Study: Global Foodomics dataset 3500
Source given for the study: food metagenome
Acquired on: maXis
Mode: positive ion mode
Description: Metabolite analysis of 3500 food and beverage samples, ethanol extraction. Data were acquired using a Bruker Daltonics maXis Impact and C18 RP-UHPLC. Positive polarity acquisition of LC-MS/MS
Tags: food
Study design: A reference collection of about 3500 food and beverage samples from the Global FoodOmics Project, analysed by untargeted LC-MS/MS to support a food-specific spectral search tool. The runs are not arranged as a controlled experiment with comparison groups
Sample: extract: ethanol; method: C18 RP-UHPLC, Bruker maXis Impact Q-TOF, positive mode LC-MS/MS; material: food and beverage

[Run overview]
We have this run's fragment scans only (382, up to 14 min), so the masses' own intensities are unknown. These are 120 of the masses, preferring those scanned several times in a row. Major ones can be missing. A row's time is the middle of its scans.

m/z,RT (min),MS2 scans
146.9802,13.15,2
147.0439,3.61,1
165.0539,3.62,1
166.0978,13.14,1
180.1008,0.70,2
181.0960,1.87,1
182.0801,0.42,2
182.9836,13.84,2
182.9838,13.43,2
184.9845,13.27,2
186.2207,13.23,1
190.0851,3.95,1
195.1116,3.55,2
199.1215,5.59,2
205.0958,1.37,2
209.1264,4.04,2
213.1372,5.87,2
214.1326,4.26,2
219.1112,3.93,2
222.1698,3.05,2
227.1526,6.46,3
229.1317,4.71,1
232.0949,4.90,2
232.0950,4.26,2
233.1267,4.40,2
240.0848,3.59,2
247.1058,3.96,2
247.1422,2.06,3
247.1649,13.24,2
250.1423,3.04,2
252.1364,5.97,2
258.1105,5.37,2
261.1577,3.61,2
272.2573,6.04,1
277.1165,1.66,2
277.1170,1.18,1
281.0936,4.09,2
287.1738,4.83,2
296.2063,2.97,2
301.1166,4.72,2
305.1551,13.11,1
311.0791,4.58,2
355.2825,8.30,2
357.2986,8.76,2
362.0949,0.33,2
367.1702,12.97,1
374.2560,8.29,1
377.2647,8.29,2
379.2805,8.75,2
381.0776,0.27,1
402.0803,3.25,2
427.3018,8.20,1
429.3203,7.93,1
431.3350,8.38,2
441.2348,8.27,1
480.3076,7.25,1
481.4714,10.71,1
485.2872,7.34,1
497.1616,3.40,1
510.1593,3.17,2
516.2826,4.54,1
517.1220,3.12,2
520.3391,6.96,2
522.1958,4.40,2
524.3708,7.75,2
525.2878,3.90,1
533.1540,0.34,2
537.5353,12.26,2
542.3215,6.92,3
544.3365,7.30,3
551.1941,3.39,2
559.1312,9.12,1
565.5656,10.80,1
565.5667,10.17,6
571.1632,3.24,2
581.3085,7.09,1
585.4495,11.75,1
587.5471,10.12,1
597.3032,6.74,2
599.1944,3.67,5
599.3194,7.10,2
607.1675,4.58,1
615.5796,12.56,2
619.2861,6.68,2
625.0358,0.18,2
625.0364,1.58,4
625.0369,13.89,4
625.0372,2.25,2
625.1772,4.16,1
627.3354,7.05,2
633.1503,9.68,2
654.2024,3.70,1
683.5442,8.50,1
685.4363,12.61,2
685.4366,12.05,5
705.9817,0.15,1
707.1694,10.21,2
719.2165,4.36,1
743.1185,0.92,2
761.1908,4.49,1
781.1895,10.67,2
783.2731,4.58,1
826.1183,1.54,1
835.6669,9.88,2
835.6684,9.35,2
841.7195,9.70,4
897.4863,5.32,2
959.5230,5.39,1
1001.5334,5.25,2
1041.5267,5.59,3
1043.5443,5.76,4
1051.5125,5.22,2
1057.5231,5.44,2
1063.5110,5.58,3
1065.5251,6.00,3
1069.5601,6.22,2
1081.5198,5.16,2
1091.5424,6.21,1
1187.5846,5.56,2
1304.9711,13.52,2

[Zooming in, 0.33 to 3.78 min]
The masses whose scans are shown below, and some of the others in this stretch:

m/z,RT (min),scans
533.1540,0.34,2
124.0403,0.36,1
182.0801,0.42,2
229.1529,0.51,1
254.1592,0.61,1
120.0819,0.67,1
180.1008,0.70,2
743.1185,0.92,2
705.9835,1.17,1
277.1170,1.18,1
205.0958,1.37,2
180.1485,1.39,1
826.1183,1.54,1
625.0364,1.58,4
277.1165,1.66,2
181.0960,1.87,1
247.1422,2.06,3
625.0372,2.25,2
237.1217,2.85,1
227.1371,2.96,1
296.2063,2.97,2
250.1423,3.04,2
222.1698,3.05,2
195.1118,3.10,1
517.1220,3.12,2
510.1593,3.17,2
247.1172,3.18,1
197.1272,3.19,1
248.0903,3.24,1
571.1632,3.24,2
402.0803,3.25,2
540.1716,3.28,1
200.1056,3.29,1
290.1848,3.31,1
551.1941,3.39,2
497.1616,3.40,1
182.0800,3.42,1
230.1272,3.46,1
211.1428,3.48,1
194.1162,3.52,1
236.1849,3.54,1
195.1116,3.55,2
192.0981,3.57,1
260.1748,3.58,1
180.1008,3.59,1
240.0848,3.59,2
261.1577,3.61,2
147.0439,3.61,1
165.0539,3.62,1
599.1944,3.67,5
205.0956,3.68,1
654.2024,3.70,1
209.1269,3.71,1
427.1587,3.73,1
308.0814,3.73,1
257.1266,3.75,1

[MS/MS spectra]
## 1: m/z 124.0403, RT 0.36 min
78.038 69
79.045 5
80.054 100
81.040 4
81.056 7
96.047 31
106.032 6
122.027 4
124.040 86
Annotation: Tentative composition C6H6NO2+. A better scan would help confirm this.

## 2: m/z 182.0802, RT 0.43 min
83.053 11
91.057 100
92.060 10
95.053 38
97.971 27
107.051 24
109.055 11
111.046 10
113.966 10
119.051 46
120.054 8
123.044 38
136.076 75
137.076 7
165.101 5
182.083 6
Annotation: The ion is C9H12NO3+. A better scan would help confirm this. Some main peaks are unassigned, so the spectrum may be mixed.

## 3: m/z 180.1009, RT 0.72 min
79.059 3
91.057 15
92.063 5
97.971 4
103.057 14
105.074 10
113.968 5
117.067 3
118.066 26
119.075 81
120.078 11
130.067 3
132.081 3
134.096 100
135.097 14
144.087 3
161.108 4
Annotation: Ion C10H14NO2+, likely [M+H]+ of C10H13NO2; structure open. A better scan would help confirm this. (p = 0.86).
Ranked candidates for C10H13NO2 [M+H]+:
  0.11 CC(N)(Cc1ccccc1)C(=O)O
  0.06 fusaric acid, CCCCc1ccc(C(=O)O)nc1
  0.06 p-Methyl-phenylalanine, Cc1ccc(CC(N)C(=O)O)cc1
  0.77 something else
Assigned peaks:
  118.066 = C8H8N+ (loss of C2H6O2)
  134.096 = C9H12N+ (loss of CH2O2)

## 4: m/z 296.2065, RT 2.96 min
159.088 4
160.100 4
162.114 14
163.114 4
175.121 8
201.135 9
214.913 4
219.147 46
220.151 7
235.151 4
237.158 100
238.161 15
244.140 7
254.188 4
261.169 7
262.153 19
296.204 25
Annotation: Tentative composition C14H26N5O2+. (p = 0.51).
Assigned peaks:
  175.121 = C6H15N4O2+
  201.135 = C8H17N4O2+ (loss of C6H9N)
  237.158 = C13H21N2O2+ (loss of CH5N3)
  261.169 = C14H21N4O+ (loss of H2O + NH3)

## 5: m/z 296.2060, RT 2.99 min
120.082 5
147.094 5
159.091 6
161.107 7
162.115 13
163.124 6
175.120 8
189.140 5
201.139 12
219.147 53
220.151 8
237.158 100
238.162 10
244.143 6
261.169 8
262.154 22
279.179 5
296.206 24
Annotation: Tentative composition C14H26N5O2+. (p = 0.51).
Assigned peaks:
  120.082 = C8H10N+
  159.091 = C10H11N2+
  161.107 = C10H13N2+
  163.124 = C10H15N2+
  175.120 = C6H15N4O2+
  189.140 = C12H17N2+
  201.139 = C13H17N2+
  237.158 = C13H21N2O2+ (loss of CH5N3)
  261.169 = C14H21N4O+ (loss of H2O + NH3)
  279.179 = C14H23N4O2+ (loss of NH3)
  296.206 = C14H26N5O2+ precursor

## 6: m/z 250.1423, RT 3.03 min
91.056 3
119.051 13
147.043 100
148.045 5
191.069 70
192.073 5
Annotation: [M]+ of C14H20NO3; best candidate, uncertain: 4-Coumaroylcholine, C[N+](C)(C)CCOC(=O)C=Cc1ccc(O)cc1. (p = 0.61).
Ranked candidates for C14H20NO3 [M]+:
  0.61 4-Coumaroylcholine, C[N+](C)(C)CCOC(=O)C=Cc1ccc(O)cc1
  0.39 something else
Assigned peaks:
  119.051 = C8H7O+
  147.043 = C9H7O2+
  191.069 = C11H11O3+ (loss of C3H9N)

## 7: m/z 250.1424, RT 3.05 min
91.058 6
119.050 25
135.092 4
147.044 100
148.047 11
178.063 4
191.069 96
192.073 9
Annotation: [M]+ of C14H20NO3; best candidate, uncertain: 4-Coumaroylcholine, C[N+](C)(C)CCOC(=O)C=Cc1ccc(O)cc1. (p = 0.61).
Ranked candidates for C14H20NO3 [M]+:
  0.61 4-Coumaroylcholine, C[N+](C)(C)CCOC(=O)C=Cc1ccc(O)cc1
  0.39 something else
Assigned peaks:
  119.050 = C8H7O+
  147.044 = C9H7O2+
  191.069 = C11H11O3+ (loss of C3H9N)

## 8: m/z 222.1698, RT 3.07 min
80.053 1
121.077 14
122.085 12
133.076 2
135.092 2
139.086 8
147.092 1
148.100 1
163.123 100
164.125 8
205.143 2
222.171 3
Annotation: Ion C11H20N5+, likely [M+H]+ of C11H19N5; structure open. (p = 0.99). Likely class: Diazines.
Assigned peaks:
  121.077 = C7H9N2+
  163.123 = C10H15N2+ (loss of CH5N3)
  222.171 = C11H20N5+ precursor

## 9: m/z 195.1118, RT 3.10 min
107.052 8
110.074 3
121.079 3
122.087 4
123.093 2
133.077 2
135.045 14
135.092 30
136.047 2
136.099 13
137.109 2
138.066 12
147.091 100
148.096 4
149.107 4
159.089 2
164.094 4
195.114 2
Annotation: Ion C10H15N2O2+, likely [M+H]+ of C10H14N2O2; structure open. (p = 0.70).
Assigned peaks:
  135.045 = C8H7O2+ (loss of C2H8N2)
  135.092 = C8H11N2+ (loss of C2H4O2)
  147.091 = C9H11N2+ (loss of CH4O2)
  195.114 = C10H15N2O2+ precursor

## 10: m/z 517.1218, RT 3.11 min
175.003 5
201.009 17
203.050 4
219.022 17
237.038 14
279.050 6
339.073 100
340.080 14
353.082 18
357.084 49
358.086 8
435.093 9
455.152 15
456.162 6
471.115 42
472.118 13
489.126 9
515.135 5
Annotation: Mass differences fit CH2O2 to 471.115. Candidate ion formulas, none certain: C31H21N2O4S+ 0.12. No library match.

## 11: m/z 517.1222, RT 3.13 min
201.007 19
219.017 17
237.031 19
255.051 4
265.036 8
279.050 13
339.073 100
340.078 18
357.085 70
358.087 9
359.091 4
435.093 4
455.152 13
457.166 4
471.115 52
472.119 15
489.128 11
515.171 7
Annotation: Mass differences fit CO to 489.128. Candidate ion formulas, none certain: C27H21N2O9+ 0.31. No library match.

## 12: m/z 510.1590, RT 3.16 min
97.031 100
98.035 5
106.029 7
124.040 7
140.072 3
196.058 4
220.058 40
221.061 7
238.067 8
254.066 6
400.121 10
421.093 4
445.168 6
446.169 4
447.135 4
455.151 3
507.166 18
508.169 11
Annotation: Ion C23H28NO12+, likely [M+H]+ of C23H27NO12; structure open. Some main peaks are unassigned, so the spectrum may be mixed.

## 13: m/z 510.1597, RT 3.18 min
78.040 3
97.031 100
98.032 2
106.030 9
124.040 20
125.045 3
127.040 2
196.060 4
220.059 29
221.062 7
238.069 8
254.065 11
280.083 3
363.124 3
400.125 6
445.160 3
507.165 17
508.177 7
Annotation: Ion C23H28NO12+, likely [M+H]+ of C23H27NO12; structure open. Some main peaks are unassigned, so the spectrum may be mixed.

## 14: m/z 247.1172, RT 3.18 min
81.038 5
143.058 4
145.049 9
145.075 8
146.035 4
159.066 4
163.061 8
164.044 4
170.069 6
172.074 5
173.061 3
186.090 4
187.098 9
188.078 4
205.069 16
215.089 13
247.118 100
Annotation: Ion C12H15N4O2+, likely [M+H]+ of C12H14N4O2; structure open. A better scan would help confirm this. (p = 0.73).
Assigned peaks:
  143.058 = C4H7N4O2+
  145.049 = C7H5N4+
  145.075 = C9H9N2+
  146.035 = C7H4N3O+
  159.066 = C8H7N4+ (loss of C4H8O2)
  163.061 = C7H7N4O+ (loss of C5H8O)
  164.044 = C7H6N3O2+ (loss of C5H9N)
  187.098 = C10H11N4+ (loss of C2H4O2)
  247.118 = C12H15N4O2+ precursor

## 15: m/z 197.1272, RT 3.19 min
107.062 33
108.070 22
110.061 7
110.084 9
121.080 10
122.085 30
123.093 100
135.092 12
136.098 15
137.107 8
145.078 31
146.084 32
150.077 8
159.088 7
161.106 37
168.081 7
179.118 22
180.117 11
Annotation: Ion C10H17N2O2+, likely [M+H]+ of C10H16N2O2; structure open. (p = 0.97).
Assigned peaks:
  107.062 = C6H7N2+ (loss of C4H10O2)
  110.061 = C6H8NO+ (loss of C4H9NO)
  123.093 = C7H11N2+ (loss of C3H6O2)
  135.092 = C8H11N2+ (loss of C2H6O2)
  137.107 = C8H13N2+ (loss of C2H4O2)
  145.078 = C9H9N2+
  161.106 = C10H13N2+ (loss of 2 H2O)
  179.118 = C10H15N2O+ (loss of H2O)

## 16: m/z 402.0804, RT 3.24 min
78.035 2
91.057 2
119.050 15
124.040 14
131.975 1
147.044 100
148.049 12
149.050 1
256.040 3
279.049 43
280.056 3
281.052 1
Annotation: Ion C19H16NO9+, likely [M+H]+ of C19H15NO9; structure open. (p = 0.98). Likely class: Carboxylic acids and derivatives.
Ranked candidates for C19H15NO9 [M+H]+:
  0.21 O=C(C=Cc1ccc(O)cc1)OC(C(=O)O)C(OC(=O)c1cccnc1)C(=O)O (in silico)
  0.79 something else
Assigned peaks:
  119.050 = C8H7O+
  124.040 = C6H6NO2+
  147.044 = C9H7O2+
  279.049 = C13H11O7+

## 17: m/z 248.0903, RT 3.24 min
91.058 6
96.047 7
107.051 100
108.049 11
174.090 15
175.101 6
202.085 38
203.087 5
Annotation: Formula only (level 4): C13H13NO4, [M+H]+.
Assigned peaks:
  107.051 = C7H7O+
  174.090 = C11H12NO+ (loss of C2H2O3)
  202.085 = C12H12NO2+ (loss of CH2O2)

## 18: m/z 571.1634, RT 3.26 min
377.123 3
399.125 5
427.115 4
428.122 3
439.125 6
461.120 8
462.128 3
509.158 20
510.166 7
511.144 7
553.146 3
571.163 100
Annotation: Ion C23H32NaO15+, likely [M+Na]+ of C23H32O15; structure open. A better scan would help confirm this. (p = 0.85).
Ranked candidates for C23H32O15 [M+Na]+:
  0.11 COc1cc(C=CC(=O)OC2OC(COC3OC(CO)C(O)C(O)C3O)C(O)C(O)C2O)cc(OC)c1O (in silico)
  0.05 COc1cc(OC2OC(COC3OC(CO)C(O)C(O)C3O)C(O)C(O)C2O)c2c(c1C)OC(OC)C2=O
  0.03 COc1cc(C=CC(=O)O)cc(OC)c1OC1OC(COC2OC(CO)C(O)C(O)C2O)C(O)C(O)C1O (in silico)
  0.81 something else
Assigned peaks:
  509.158 = C22H30NaO12+ (loss of CH2O3)
  571.163 = C23H32NaO15+ precursor

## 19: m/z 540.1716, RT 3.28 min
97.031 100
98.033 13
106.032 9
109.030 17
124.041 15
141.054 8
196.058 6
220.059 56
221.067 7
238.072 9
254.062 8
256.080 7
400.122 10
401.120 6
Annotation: Ion C24H30NO13+, likely [M+H]+ of C24H29NO13; structure open. Some main peaks are unassigned, so the spectrum may be mixed.

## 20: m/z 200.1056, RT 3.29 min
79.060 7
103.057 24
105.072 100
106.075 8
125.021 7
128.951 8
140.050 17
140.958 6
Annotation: Tentative composition C11H15NNaO+. Another ion of the same compound would help confirm this. Some main peaks are unassigned, so the spectrum may be mixed.

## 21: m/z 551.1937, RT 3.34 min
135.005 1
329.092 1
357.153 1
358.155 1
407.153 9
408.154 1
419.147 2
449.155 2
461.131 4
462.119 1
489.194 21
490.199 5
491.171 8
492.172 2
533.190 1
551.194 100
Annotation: Ion C21H36NaO15+, likely [M+Na]+ of C21H36O15; structure open. (p = 0.94).
Assigned peaks:
  135.005 = C5H4NaO3+
  449.155 = C15H29O15+
  489.194 = C20H34NaO12+ (loss of CH2O3)
  491.171 = C19H32NaO13+ (loss of C2H4O2)
  533.190 = C21H34NaO14+ (loss of H2O)
  551.194 = C21H36NaO15+ precursor

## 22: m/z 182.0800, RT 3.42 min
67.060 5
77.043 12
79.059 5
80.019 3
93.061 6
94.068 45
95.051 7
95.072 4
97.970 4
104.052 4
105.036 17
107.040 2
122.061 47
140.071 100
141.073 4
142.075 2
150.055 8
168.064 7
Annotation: Tentative composition C9H12NO3+. Another ion of the same compound would help confirm this. (p = 0.86).
Assigned peaks:
  95.051 = C6H7O+ (loss of C3H5NO2)
  150.055 = C8H8NO2+ (loss of CH4O)
  168.064 = C8H10NO3+ (loss of CH2)

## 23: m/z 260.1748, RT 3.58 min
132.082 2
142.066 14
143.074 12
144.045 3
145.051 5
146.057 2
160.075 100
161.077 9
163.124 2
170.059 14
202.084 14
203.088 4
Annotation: Candidate ion formulas, none certain: C15H22N3O+ 0.63. Top candidate: [M+H]+ of C15H21N3O. Assuming C15H22N3O+: assigned ions: 160.075 C10H10NO+, 142.066 C10H8N+. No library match.

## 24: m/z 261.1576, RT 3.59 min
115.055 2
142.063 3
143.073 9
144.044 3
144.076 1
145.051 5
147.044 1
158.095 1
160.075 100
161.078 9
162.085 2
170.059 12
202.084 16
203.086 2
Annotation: [M]+ of C15H21N2O2; best candidate, uncertain: COC(=O)C(Cc1c[nH]c2ccccc12)[N+](C)(C)C. (p = 0.55).
Ranked candidates for C15H21N2O2 [M]+:
  0.55 COC(=O)C(Cc1c[nH]c2ccccc12)[N+](C)(C)C
  0.45 something else
Assigned peaks:
  160.075 = C10H10NO+

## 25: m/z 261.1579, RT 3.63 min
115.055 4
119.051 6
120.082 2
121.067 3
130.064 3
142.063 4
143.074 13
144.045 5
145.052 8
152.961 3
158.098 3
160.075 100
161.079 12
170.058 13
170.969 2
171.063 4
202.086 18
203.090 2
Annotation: [M]+ of C15H21N2O2; best candidate, uncertain: COC(=O)C(Cc1c[nH]c2ccccc12)[N+](C)(C)C. (p = 0.53).
Ranked candidates for C15H21N2O2 [M]+:
  0.53 COC(=O)C(Cc1c[nH]c2ccccc12)[N+](C)(C)C
  0.47 something else
Assigned peaks:
  115.055 = C9H7+
  119.051 = C8H7O+
  144.045 = C9H6NO+
  160.075 = C10H10NO+
  202.086 = C12H12NO2+ (loss of C3H9N)

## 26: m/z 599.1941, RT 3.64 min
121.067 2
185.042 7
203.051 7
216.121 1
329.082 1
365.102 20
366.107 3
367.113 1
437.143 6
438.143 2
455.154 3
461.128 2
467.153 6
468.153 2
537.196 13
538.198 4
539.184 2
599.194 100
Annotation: Ion C25H36NaO15+, likely [M+Na]+ of C25H36O15; structure open. (p = 0.82).
Ranked candidates for C25H36O15 [M+Na]+:
  0.52 CC(O)(CC(=O)O)CC(=O)OCC1OC(OCCc2ccc(O)cc2)C(OC2OCC(O)(CO)C2O)C(O)C1O
  0.48 something else
Assigned peaks:
  121.067 = C8H9O+
  185.042 = C6H10NaO5+
  365.102 = C12H22NaO11+
  437.143 = C19H26NaO10+
  467.153 = C20H28NaO11+
  537.196 = C24H34NaO12+ (loss of CH2O3)
  599.194 = C25H36NaO15+ precursor

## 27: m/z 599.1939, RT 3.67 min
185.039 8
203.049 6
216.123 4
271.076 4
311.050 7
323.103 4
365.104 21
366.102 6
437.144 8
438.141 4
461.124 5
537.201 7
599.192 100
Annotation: Ion C25H36NaO15+, likely [M+Na]+ of C25H36O15; structure open. A better scan would help confirm this. (p = 0.80).
Ranked candidates for C25H36O15 [M+Na]+:
  0.42 CC(O)(CC(=O)O)CC(=O)OCC1OC(OCCc2ccc(O)cc2)C(OC2OCC(O)(CO)C2O)C(O)C1O
  0.58 something else
Assigned peaks:
  365.104 = C12H22NaO11+
  461.124 = C17H26NaO13+
  537.201 = C24H34NaO12+ (loss of CH2O3)
  599.192 = C25H36NaO15+ precursor

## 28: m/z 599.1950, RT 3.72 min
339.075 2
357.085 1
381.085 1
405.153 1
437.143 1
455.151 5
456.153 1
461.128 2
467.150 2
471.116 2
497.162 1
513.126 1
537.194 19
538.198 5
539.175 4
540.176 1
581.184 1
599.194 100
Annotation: [M+Na]+ of C25H36O15; a weak lead is CC(O)(CC(=O)O)CC(=O)OCC1OC(OCCc2ccc(O)cc2)C(OC2OCC(O)(CO)C2O)C(O)C1O or something close to it. (p = 0.50).
Ranked candidates for C25H36O15 [M+Na]+:
  0.21 CC(O)(CC(=O)O)CC(=O)OCC1OC(OCCc2ccc(O)cc2)C(OC2OCC(O)(CO)C2O)C(O)C1O
  0.79 something else
Assigned peaks:
  357.085 = C15H17O10+
  437.143 = C19H26NaO10+
  467.150 = C20H28NaO11+
  537.194 = C24H34NaO12+ (loss of CH2O3)
  581.184 = C25H34NaO14+ (loss of H2O)
  599.194 = C25H36NaO15+ precursor

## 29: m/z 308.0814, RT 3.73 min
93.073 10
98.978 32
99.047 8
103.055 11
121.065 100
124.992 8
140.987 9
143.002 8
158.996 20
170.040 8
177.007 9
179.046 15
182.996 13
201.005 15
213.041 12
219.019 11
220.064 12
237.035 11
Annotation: Probably not a sample metabolite as such: calcium adduct ion, CaC10H22NO5S+. (p = 0.56)

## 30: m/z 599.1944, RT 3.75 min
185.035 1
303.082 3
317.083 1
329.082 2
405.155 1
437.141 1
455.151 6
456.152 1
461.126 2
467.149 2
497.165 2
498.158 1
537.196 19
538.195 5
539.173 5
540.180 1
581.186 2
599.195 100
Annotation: Ion C25H36NaO15+, likely [M+Na]+ of C25H36O15; structure open. (p = 0.77).
Ranked candidates for C25H36O15 [M+Na]+:
  0.21 CC(O)(CC(=O)O)CC(=O)OCC1OC(OCCc2ccc(O)cc2)C(OC2OCC(O)(CO)C2O)C(O)C1O
  0.79 something else
Assigned peaks:
  437.141 = C19H26NaO10+
  467.149 = C20H28NaO11+
  537.196 = C24H34NaO12+ (loss of CH2O3)
  539.173 = C23H32NaO13+ (loss of C2H4O2)
  581.186 = C25H34NaO14+ (loss of H2O)
  599.195 = C25H36NaO15+ precursor

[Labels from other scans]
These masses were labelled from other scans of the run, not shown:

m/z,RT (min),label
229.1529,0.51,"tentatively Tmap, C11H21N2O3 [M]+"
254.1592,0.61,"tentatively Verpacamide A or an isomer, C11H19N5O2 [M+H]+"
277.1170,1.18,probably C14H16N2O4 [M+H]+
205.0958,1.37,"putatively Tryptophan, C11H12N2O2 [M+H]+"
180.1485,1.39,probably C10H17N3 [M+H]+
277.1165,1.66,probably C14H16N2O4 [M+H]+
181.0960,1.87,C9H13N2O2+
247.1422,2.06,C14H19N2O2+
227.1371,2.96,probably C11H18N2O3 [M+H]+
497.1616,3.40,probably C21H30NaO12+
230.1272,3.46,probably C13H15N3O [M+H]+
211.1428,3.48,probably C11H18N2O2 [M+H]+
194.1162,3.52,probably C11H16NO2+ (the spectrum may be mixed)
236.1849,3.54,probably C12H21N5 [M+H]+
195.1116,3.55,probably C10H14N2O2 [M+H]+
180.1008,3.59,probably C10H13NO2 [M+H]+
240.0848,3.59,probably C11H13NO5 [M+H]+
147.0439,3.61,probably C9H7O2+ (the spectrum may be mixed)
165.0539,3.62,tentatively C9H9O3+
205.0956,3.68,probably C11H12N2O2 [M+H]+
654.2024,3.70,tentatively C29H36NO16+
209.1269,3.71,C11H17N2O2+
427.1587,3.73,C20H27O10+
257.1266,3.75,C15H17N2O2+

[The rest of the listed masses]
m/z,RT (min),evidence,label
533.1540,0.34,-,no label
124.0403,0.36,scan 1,tentatively C6H6NO2+
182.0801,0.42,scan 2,probably C9H12NO3+ (the spectrum may be mixed)
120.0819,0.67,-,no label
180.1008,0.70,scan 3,probably C10H13NO2 [M+H]+
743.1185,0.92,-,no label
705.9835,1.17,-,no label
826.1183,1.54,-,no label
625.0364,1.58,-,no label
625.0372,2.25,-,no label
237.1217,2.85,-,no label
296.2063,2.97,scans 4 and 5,tentatively C14H26N5O2+
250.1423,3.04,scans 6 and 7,"tentatively 4-Coumaroylcholine, C14H20NO3 [M]+"
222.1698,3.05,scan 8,probably C11H19N5 [M+H]+
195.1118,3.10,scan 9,probably C10H14N2O2 [M+H]+
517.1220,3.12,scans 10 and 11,no label
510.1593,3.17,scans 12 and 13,probably C23H27NO12 [M+H]+ (the spectrum may be mixed)
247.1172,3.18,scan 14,probably C12H14N4O2 [M+H]+
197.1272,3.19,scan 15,probably C10H16N2O2 [M+H]+
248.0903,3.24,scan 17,probably C13H13NO4 [M+H]+
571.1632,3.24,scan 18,probably C23H32O15 [M+Na]+
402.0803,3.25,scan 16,probably C19H15NO9 [M+H]+
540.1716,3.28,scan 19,probably C24H29NO13 [M+H]+ (the spectrum may be mixed)
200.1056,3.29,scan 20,tentatively C11H15NNaO+ (the spectrum may be mixed)
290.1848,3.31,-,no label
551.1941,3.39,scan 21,probably C21H36O15 [M+Na]+
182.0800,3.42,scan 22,tentatively C9H12NO3+
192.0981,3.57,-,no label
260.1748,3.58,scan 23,no label
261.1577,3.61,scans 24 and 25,"tentatively COC(=O)C(Cc1c[nH]c2ccccc12)[N+](C)(C)C, C15H21N2O2 [M]+"
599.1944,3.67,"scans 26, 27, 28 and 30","tentatively CC(O)(CC(=O)O)CC(=O)OCC1OC(OCCc2ccc(O)cc2)C(OC2OCC(O)(CO)C2O)C(O)C1O or an isomer, C25H36O15 [M+Na]+"
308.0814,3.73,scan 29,probably a calcium adduct ion